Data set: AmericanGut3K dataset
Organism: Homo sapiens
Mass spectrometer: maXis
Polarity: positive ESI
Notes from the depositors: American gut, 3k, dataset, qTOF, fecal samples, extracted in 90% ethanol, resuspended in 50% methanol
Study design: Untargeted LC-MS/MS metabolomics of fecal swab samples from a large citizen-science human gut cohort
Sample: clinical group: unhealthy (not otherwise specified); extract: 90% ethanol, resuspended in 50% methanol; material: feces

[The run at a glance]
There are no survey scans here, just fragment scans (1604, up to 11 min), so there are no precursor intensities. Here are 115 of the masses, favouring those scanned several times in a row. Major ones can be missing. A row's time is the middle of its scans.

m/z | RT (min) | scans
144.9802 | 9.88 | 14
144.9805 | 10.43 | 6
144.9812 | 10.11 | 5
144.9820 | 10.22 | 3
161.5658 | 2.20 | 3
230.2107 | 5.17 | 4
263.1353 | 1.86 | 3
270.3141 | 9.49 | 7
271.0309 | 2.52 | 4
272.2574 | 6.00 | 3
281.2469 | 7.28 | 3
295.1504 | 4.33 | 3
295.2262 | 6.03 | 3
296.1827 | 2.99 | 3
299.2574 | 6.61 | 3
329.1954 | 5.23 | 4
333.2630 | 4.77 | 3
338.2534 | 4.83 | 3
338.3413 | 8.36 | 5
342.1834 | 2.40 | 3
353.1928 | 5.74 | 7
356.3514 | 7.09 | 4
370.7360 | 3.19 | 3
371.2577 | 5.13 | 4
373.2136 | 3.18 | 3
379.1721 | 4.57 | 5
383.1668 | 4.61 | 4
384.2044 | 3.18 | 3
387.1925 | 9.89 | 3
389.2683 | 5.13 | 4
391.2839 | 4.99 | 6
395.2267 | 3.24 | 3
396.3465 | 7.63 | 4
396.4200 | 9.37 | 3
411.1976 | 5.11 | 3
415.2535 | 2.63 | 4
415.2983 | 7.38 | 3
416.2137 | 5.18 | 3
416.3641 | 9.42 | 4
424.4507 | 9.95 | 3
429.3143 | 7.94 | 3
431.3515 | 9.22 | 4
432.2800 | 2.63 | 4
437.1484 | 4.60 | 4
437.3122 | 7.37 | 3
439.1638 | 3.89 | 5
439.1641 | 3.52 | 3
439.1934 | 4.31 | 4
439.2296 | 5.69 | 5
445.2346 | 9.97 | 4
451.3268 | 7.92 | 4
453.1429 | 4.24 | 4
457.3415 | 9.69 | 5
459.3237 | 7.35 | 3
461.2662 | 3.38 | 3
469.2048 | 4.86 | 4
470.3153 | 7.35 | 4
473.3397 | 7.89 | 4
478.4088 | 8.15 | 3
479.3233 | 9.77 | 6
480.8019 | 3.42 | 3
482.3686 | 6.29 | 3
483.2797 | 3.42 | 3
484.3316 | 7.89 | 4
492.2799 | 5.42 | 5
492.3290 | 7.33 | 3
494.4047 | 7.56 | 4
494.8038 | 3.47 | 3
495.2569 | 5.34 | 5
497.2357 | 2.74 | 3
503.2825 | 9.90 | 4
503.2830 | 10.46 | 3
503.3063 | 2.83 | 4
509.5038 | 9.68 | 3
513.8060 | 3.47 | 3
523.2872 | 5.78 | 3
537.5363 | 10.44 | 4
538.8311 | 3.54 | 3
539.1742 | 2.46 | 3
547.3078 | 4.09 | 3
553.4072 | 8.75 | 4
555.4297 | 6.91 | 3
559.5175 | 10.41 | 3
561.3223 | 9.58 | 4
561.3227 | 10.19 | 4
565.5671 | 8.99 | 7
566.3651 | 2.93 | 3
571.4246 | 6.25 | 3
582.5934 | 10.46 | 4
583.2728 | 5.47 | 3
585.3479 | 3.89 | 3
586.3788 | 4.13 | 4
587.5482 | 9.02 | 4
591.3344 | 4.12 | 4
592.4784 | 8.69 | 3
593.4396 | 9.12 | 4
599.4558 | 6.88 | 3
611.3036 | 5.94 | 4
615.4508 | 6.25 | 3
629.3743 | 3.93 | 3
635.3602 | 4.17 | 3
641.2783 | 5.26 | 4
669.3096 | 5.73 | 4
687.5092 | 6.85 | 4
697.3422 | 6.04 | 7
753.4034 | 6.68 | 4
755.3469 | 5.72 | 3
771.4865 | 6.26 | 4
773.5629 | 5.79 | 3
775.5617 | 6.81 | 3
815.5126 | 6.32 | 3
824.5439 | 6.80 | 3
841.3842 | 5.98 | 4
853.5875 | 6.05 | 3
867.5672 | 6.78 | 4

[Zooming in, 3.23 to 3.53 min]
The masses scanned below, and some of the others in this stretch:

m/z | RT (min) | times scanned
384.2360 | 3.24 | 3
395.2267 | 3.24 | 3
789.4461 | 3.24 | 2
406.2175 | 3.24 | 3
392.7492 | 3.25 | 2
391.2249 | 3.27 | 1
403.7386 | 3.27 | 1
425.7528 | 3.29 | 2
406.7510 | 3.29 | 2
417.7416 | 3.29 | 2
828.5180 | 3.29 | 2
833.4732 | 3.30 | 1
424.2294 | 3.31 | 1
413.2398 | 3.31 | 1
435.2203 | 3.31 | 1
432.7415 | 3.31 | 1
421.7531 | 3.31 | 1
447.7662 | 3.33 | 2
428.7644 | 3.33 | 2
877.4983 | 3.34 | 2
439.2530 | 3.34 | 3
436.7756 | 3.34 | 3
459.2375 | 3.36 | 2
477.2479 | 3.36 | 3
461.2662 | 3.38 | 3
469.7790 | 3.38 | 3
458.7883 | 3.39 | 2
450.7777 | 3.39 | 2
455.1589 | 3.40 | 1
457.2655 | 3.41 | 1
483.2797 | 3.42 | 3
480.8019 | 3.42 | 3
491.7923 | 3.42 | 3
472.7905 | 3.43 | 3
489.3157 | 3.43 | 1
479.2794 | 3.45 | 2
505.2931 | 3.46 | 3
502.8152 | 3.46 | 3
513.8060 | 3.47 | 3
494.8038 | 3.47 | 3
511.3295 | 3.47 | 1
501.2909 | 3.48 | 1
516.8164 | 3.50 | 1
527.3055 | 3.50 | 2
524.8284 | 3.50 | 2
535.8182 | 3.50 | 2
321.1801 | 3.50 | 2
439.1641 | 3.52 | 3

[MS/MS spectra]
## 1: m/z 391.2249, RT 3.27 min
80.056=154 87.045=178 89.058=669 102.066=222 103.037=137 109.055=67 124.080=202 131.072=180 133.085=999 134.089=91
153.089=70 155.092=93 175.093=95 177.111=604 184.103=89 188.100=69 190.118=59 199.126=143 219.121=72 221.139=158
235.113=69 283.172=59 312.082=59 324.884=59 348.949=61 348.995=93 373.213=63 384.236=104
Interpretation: Probably not a sample metabolite as such: magnesium adduct ion, MgC14H36N2O7Na+. (p = 0.58)

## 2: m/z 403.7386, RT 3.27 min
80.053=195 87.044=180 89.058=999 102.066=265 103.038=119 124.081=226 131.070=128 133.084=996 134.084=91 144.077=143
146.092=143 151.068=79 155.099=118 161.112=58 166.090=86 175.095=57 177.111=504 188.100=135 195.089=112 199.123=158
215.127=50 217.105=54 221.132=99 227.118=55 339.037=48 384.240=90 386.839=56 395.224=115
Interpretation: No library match. Formula: undetermined. Fragments with one fitting formula: 103.038 C4H7O3+, 102.066 C3H8N3O+, 87.044 C4H7O2+.

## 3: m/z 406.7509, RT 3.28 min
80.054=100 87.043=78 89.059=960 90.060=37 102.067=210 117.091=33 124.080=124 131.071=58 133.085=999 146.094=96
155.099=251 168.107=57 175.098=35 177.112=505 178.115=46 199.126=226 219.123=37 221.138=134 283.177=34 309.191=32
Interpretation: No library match. Formula: undetermined. Fragments with one fitting formula: 89.059 C4H9O2+, 87.043 C4H7O2+. Often a marker: 89.059 (polyethylene glycol unit); isomers are possible.

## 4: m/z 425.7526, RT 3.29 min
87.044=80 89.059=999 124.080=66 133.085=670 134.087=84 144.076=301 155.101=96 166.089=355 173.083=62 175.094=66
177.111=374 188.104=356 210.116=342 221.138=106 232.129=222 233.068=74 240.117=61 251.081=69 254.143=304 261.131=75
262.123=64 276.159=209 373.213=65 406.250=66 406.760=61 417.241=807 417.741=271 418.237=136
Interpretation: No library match. Formula: undetermined. Fragments with one fitting formula: 144.076 C5H10N3O2+, 89.059 C4H9O2+, 87.044 C4H7O2+. Often a marker: 89.059 (polyethylene glycol unit); isomers are possible.

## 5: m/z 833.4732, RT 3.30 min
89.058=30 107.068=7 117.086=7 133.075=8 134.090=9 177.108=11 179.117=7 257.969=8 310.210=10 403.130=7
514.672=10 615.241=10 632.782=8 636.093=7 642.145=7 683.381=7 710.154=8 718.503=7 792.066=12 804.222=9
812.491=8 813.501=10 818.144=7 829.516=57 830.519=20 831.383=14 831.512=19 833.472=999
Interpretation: Best ion formula, uncertain: C36H74NaO19+. This ion alone may not settle the call.

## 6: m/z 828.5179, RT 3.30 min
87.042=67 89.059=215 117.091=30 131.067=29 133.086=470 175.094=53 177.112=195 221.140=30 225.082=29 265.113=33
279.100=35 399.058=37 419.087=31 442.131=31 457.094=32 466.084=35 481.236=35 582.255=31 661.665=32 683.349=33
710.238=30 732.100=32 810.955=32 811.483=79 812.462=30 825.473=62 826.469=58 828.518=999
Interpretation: Likely OCCOCCOCCOCCOCCOCCOCCOCCOCCOCCOCCOCCOCCOCCOCCOCCOCCOCCO (C36H74O19, [M+NH4]+). (p = 0.71). Likely class: Organooxygen compounds.
Peaks: 89.059: C4H9O2+ from *CCOCCO; 117.091: C6H13O2+; 133.086: C6H13O3+ from *CCOCCOCCO; 279.100: C18H15O3+; 811.483: C36H75O19+ loss of NH3; 828.518: C36H78NO19+ (precursor)
Ranked candidates for C36H74O19 [M+NH4]+: OCCOCCOCCOCCOCCOCCOCCOCCOCCOCCOCCOCCOCCOCCOCCOCCOCCOCCO (71%); not listed (29%)

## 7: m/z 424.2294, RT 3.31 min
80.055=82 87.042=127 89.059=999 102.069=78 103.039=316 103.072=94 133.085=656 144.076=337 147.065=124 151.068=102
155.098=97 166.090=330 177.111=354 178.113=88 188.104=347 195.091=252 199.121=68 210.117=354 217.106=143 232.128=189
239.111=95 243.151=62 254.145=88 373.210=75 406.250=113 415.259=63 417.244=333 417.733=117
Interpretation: Probably not a sample metabolite as such: magnesium adduct ion, MgC16H37N4O5Cl+. (p = 0.66)

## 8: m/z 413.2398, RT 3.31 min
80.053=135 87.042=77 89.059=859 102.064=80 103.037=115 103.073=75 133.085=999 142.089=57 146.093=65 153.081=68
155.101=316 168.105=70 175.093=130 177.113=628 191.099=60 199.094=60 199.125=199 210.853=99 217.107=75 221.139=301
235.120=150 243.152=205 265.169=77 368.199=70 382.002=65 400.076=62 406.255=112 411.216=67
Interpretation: Probably not a sample metabolite as such: magnesium adduct ion, MgC15H39N3O6S+. (p = 0.61)

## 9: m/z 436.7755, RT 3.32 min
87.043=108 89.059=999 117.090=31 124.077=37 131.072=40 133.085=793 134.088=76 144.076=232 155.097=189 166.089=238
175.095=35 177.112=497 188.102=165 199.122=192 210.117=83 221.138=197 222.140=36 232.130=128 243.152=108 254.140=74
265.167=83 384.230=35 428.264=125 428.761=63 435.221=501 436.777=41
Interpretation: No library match. Formula: undetermined. Fragments with one fitting formula: 89.059 C4H9O2+, 87.043 C4H7O2+. Often a marker: 89.059 (polyethylene glycol unit); isomers are possible.

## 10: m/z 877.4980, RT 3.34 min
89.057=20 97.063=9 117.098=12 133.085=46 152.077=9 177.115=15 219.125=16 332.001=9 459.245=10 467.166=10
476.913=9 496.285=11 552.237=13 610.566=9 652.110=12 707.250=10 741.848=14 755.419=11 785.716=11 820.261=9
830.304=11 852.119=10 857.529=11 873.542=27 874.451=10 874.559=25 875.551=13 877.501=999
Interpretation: Best ion formula, uncertain: C38H78NaO20+. This ion alone may not settle the call.

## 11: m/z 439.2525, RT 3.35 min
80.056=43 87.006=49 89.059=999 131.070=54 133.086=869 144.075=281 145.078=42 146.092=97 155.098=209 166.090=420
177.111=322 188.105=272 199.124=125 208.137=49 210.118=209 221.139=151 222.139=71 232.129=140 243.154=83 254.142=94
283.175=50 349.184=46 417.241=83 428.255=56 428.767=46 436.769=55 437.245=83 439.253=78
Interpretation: Best ion formula, uncertain: C20H39O10+. A better scan would help confirm this. (p = 0.70).
Peaks: 89.059: C4H9O2+; 131.070: C6H11O3+; 133.086: C6H13O3+; 221.139: C10H21O5+; 283.175: C12H27O7+; 349.184: C16H29O8+ loss of C4H10O2; 439.253: C20H39O10+ (precursor)

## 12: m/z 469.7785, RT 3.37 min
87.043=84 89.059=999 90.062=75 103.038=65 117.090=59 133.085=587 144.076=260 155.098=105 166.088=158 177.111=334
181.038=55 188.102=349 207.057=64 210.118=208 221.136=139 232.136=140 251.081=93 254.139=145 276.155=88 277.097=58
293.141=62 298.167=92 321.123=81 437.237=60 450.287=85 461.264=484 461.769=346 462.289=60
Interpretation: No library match. Formula: undetermined. Fragments with one fitting formula: 144.076 C5H10N3O2+, 103.038 C4H7O3+, 89.059 C4H9O2+, 87.043 C4H7O2+. Often a marker: 89.059 (polyethylene glycol unit); isomers are possible.

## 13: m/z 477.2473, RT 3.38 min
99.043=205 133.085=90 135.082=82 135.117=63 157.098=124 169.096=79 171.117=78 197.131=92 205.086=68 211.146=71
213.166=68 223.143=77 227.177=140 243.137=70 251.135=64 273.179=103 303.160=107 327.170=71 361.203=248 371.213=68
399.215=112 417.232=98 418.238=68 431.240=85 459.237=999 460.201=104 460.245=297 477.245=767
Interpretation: Ion C26H37O8+, likely [M+H]+ of C26H36O8; structure open. (p = 0.86).
Peaks: 99.043: C5H7O2+; 135.117: C10H15+; 171.117: C13H15+; 197.131: C15H17+; 205.086: C12H13O3+; 211.146: C16H19+; 227.177: C17H23+; 243.137: C16H19O2+; 303.160: C18H23O4+; 399.215: C24H31O5+ loss of C2H6O3; 431.240: C25H35O6+ loss of CH2O2; 459.237: C26H35O7+ loss of H2O; 460.245: C26H36O7+•; 477.245: C26H37O8+ (precursor)

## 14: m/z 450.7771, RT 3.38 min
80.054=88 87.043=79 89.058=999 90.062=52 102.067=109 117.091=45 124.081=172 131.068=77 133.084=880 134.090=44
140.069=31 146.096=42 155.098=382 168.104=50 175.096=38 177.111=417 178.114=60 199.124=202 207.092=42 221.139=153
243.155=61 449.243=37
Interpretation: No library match. Formula: undetermined. Fragments with one fitting formula: 89.058 C4H9O2+, 87.043 C4H7O2+. Often a marker: 89.058 (polyethylene glycol unit); isomers are possible.

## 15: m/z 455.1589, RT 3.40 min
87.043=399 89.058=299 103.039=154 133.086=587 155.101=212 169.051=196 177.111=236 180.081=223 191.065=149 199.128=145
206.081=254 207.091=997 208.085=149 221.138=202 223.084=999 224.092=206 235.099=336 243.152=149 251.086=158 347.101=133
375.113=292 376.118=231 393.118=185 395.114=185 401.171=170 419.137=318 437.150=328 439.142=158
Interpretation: Ion C22H24ClN6O3+, likely [M+H]+ of C22H23ClN6O3; structure open. A better scan would help confirm this. (p = 0.75).
Peaks: 103.039: C4H7O3+; 169.051: C9H5N4+; 180.081: C13H10N+; 206.081: C11H12NO3+; 207.091: C14H11N2+; 208.085: C7H15ClN3O2+; 223.084: C8H16ClN2O3+; 224.092: C12H10N5+; 347.101: C15H16ClN6O2+; 401.171: C22H21N6O2+; 419.137: C22H20ClN6O+ loss of 2 H2O; 437.150: C22H22ClN6O2+ loss of H2O; 439.142: C22H22ClN5O3+•

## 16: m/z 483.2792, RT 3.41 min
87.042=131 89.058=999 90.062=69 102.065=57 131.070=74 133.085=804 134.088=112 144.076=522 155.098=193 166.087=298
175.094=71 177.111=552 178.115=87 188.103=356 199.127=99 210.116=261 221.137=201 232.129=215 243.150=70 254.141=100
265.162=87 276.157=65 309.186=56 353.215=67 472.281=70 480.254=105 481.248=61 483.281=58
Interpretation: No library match. Formula: undetermined. Fragments with one fitting formula: 166.087 C9H12NO2+, 144.076 C5H10N3O2+.

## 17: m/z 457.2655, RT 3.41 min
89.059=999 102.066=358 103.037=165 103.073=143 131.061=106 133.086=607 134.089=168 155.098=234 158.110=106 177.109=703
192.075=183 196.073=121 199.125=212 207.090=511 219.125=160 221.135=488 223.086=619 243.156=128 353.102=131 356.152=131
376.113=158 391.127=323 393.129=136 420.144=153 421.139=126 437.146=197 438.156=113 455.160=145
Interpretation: Best ion formula, uncertain: C20H41O11+. A better scan would help confirm this. Some main peaks are unassigned, so the spectrum may be mixed.

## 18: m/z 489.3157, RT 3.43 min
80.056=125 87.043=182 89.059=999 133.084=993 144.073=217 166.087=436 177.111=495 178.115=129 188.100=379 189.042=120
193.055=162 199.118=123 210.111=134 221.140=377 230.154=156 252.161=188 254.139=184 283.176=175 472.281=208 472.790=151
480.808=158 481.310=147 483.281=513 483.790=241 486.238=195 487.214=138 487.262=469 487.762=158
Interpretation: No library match. Formula: undetermined. Fragments with one fitting formula: 89.059 C4H9O2+, 87.043 C4H7O2+. Often a marker: 89.059 (polyethylene glycol unit); isomers are possible.

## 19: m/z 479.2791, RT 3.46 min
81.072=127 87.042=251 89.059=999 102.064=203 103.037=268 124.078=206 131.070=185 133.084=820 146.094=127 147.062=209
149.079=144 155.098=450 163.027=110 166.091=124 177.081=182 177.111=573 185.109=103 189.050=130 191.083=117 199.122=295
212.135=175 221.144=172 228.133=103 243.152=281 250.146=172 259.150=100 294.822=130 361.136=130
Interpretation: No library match. Formula: undetermined. Fragments with one fitting formula: 131.070 C6H11O3+, 89.059 C4H9O2+. Often a marker: 89.059 (polyethylene glycol unit); isomers are possible.

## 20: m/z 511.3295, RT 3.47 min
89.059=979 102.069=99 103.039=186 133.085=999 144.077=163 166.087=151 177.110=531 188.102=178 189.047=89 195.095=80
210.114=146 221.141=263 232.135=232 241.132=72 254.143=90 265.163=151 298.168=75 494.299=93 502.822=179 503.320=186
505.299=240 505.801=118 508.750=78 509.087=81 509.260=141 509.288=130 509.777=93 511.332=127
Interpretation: Best ion formula, uncertain: C28H47O8+. A better scan would help confirm this.

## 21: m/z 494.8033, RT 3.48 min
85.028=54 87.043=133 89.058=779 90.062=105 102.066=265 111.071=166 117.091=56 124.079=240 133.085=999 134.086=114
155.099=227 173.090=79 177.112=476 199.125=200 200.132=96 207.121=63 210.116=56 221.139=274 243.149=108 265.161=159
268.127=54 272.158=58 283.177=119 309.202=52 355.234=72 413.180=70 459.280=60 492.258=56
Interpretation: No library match. Formula: undetermined. Fragments with one fitting formula: 117.091 C6H13O2+, 85.028 C4H5O2+.

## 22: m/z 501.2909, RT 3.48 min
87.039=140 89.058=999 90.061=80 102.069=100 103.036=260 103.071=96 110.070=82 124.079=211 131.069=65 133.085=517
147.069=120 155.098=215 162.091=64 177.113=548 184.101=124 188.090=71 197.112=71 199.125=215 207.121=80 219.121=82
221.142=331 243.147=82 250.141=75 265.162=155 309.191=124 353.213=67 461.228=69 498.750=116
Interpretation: Best ion formula, uncertain: C22H45O12+. A better scan would help confirm this.

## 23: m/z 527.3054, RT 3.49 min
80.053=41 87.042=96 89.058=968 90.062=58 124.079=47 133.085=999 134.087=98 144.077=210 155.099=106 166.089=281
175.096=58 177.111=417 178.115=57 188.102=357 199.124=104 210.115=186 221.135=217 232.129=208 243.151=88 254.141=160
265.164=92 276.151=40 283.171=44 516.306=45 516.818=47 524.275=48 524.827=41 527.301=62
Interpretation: Best ion formula, uncertain: C24H47O12+. A better scan would help confirm this.

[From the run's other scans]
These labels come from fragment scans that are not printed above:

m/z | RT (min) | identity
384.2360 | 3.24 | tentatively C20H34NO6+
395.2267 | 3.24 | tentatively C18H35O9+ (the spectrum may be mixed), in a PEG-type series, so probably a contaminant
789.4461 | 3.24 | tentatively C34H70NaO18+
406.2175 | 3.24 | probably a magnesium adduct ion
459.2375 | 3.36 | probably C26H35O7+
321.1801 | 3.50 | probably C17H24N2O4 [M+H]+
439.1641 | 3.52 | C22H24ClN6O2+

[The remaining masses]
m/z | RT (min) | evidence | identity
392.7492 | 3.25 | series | probably a PEG-type polymer or detergent, one of a series 44.026 Da apart in neutral mass
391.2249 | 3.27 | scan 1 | probably a magnesium adduct ion
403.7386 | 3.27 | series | probably a PEG-type polymer or detergent, one of a series 44.026 Da apart in neutral mass
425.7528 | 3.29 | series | probably a PEG-type polymer or detergent, one of a series 44.026 Da apart in neutral mass
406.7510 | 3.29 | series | probably a PEG-type polymer or detergent, one of a series 44.026 Da apart in neutral mass
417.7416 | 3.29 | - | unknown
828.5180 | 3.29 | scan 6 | likely OCCOCCOCCOCCOCCOCCOCCOCCOCCOCCOCCOCCOCCOCCOCCOCCOCCOCCO, C36H74O19 [M+NH4]+, usually a lab contaminant
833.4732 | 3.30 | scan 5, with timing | probably [M+Na]+ of the molecule that gives 828.5180 (C36H74O19), usually a lab contaminant
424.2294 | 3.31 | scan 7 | probably a magnesium adduct ion
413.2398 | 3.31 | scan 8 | probably a magnesium adduct ion
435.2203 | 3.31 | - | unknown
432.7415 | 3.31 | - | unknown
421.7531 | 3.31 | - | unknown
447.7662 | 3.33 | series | probably a PEG-type polymer or detergent, one of a series 44.026 Da apart in neutral mass
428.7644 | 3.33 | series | probably a PEG-type polymer or detergent, one of a series 44.026 Da apart in neutral mass
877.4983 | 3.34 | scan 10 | tentatively C38H78NaO20+
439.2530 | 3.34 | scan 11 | tentatively C20H39O10+, in a PEG-type series, so probably a contaminant
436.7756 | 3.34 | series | probably a PEG-type polymer or detergent, one of a series 44.026 Da apart in neutral mass
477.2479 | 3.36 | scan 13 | probably C26H36O8 [M+H]+
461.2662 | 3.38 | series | probably a PEG-type polymer or detergent, one of a series 44.026 Da apart in neutral mass
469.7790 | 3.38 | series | probably a PEG-type polymer or detergent, one of a series 44.026 Da apart in neutral mass
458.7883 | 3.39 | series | probably a PEG-type polymer or detergent, one of a series 44.026 Da apart in neutral mass
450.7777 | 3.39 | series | probably a PEG-type polymer or detergent, one of a series 44.026 Da apart in neutral mass
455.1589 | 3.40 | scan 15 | probably C22H23ClN6O3 [M+H]+
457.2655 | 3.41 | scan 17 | tentatively C20H41O11+ (the spectrum may be mixed)
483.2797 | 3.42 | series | probably a PEG-type polymer or detergent, one of a series 44.026 Da apart in neutral mass
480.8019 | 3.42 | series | probably a PEG-type polymer or detergent, one of a series 44.026 Da apart in neutral mass
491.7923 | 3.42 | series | probably a PEG-type polymer or detergent, one of a series 44.026 Da apart in neutral mass
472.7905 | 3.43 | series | probably a PEG-type polymer or detergent, one of a series 44.026 Da apart in neutral mass
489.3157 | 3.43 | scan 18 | unknown
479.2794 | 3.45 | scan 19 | unknown
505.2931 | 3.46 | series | probably a PEG-type polymer or detergent, one of a series 44.026 Da apart in neutral mass
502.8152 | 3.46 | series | probably a PEG-type polymer or detergent, one of a series 44.026 Da apart in neutral mass
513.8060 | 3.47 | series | probably a PEG-type polymer or detergent, one of a series 44.026 Da apart in neutral mass
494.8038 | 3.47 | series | probably a PEG-type polymer or detergent, one of a series 44.026 Da apart in neutral mass
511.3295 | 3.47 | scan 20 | tentatively C28H47O8+
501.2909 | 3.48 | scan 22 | tentatively C22H45O12+
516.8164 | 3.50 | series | probably a PEG-type polymer or detergent, one of a series 44.026 Da apart in neutral mass
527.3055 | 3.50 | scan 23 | tentatively C24H47O12+, in a PEG-type series, so probably a contaminant
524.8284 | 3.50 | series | probably a PEG-type polymer or detergent, one of a series 44.026 Da apart in neutral mass
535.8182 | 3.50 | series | probably a PEG-type polymer or detergent, one of a series 44.026 Da apart in neutral mass

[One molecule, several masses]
- At 3.29 min, 2 masses probably come from one molecule, likely OCCOCCOCCOCCOCCOCCOCCOCCOCCOCCOCCOCCOCCOCCOCCOCCOCCOCCO (C36H74O19), usually a lab contaminant: 828.5180 [M+NH4]+ and 833.4732 [M+Na]+.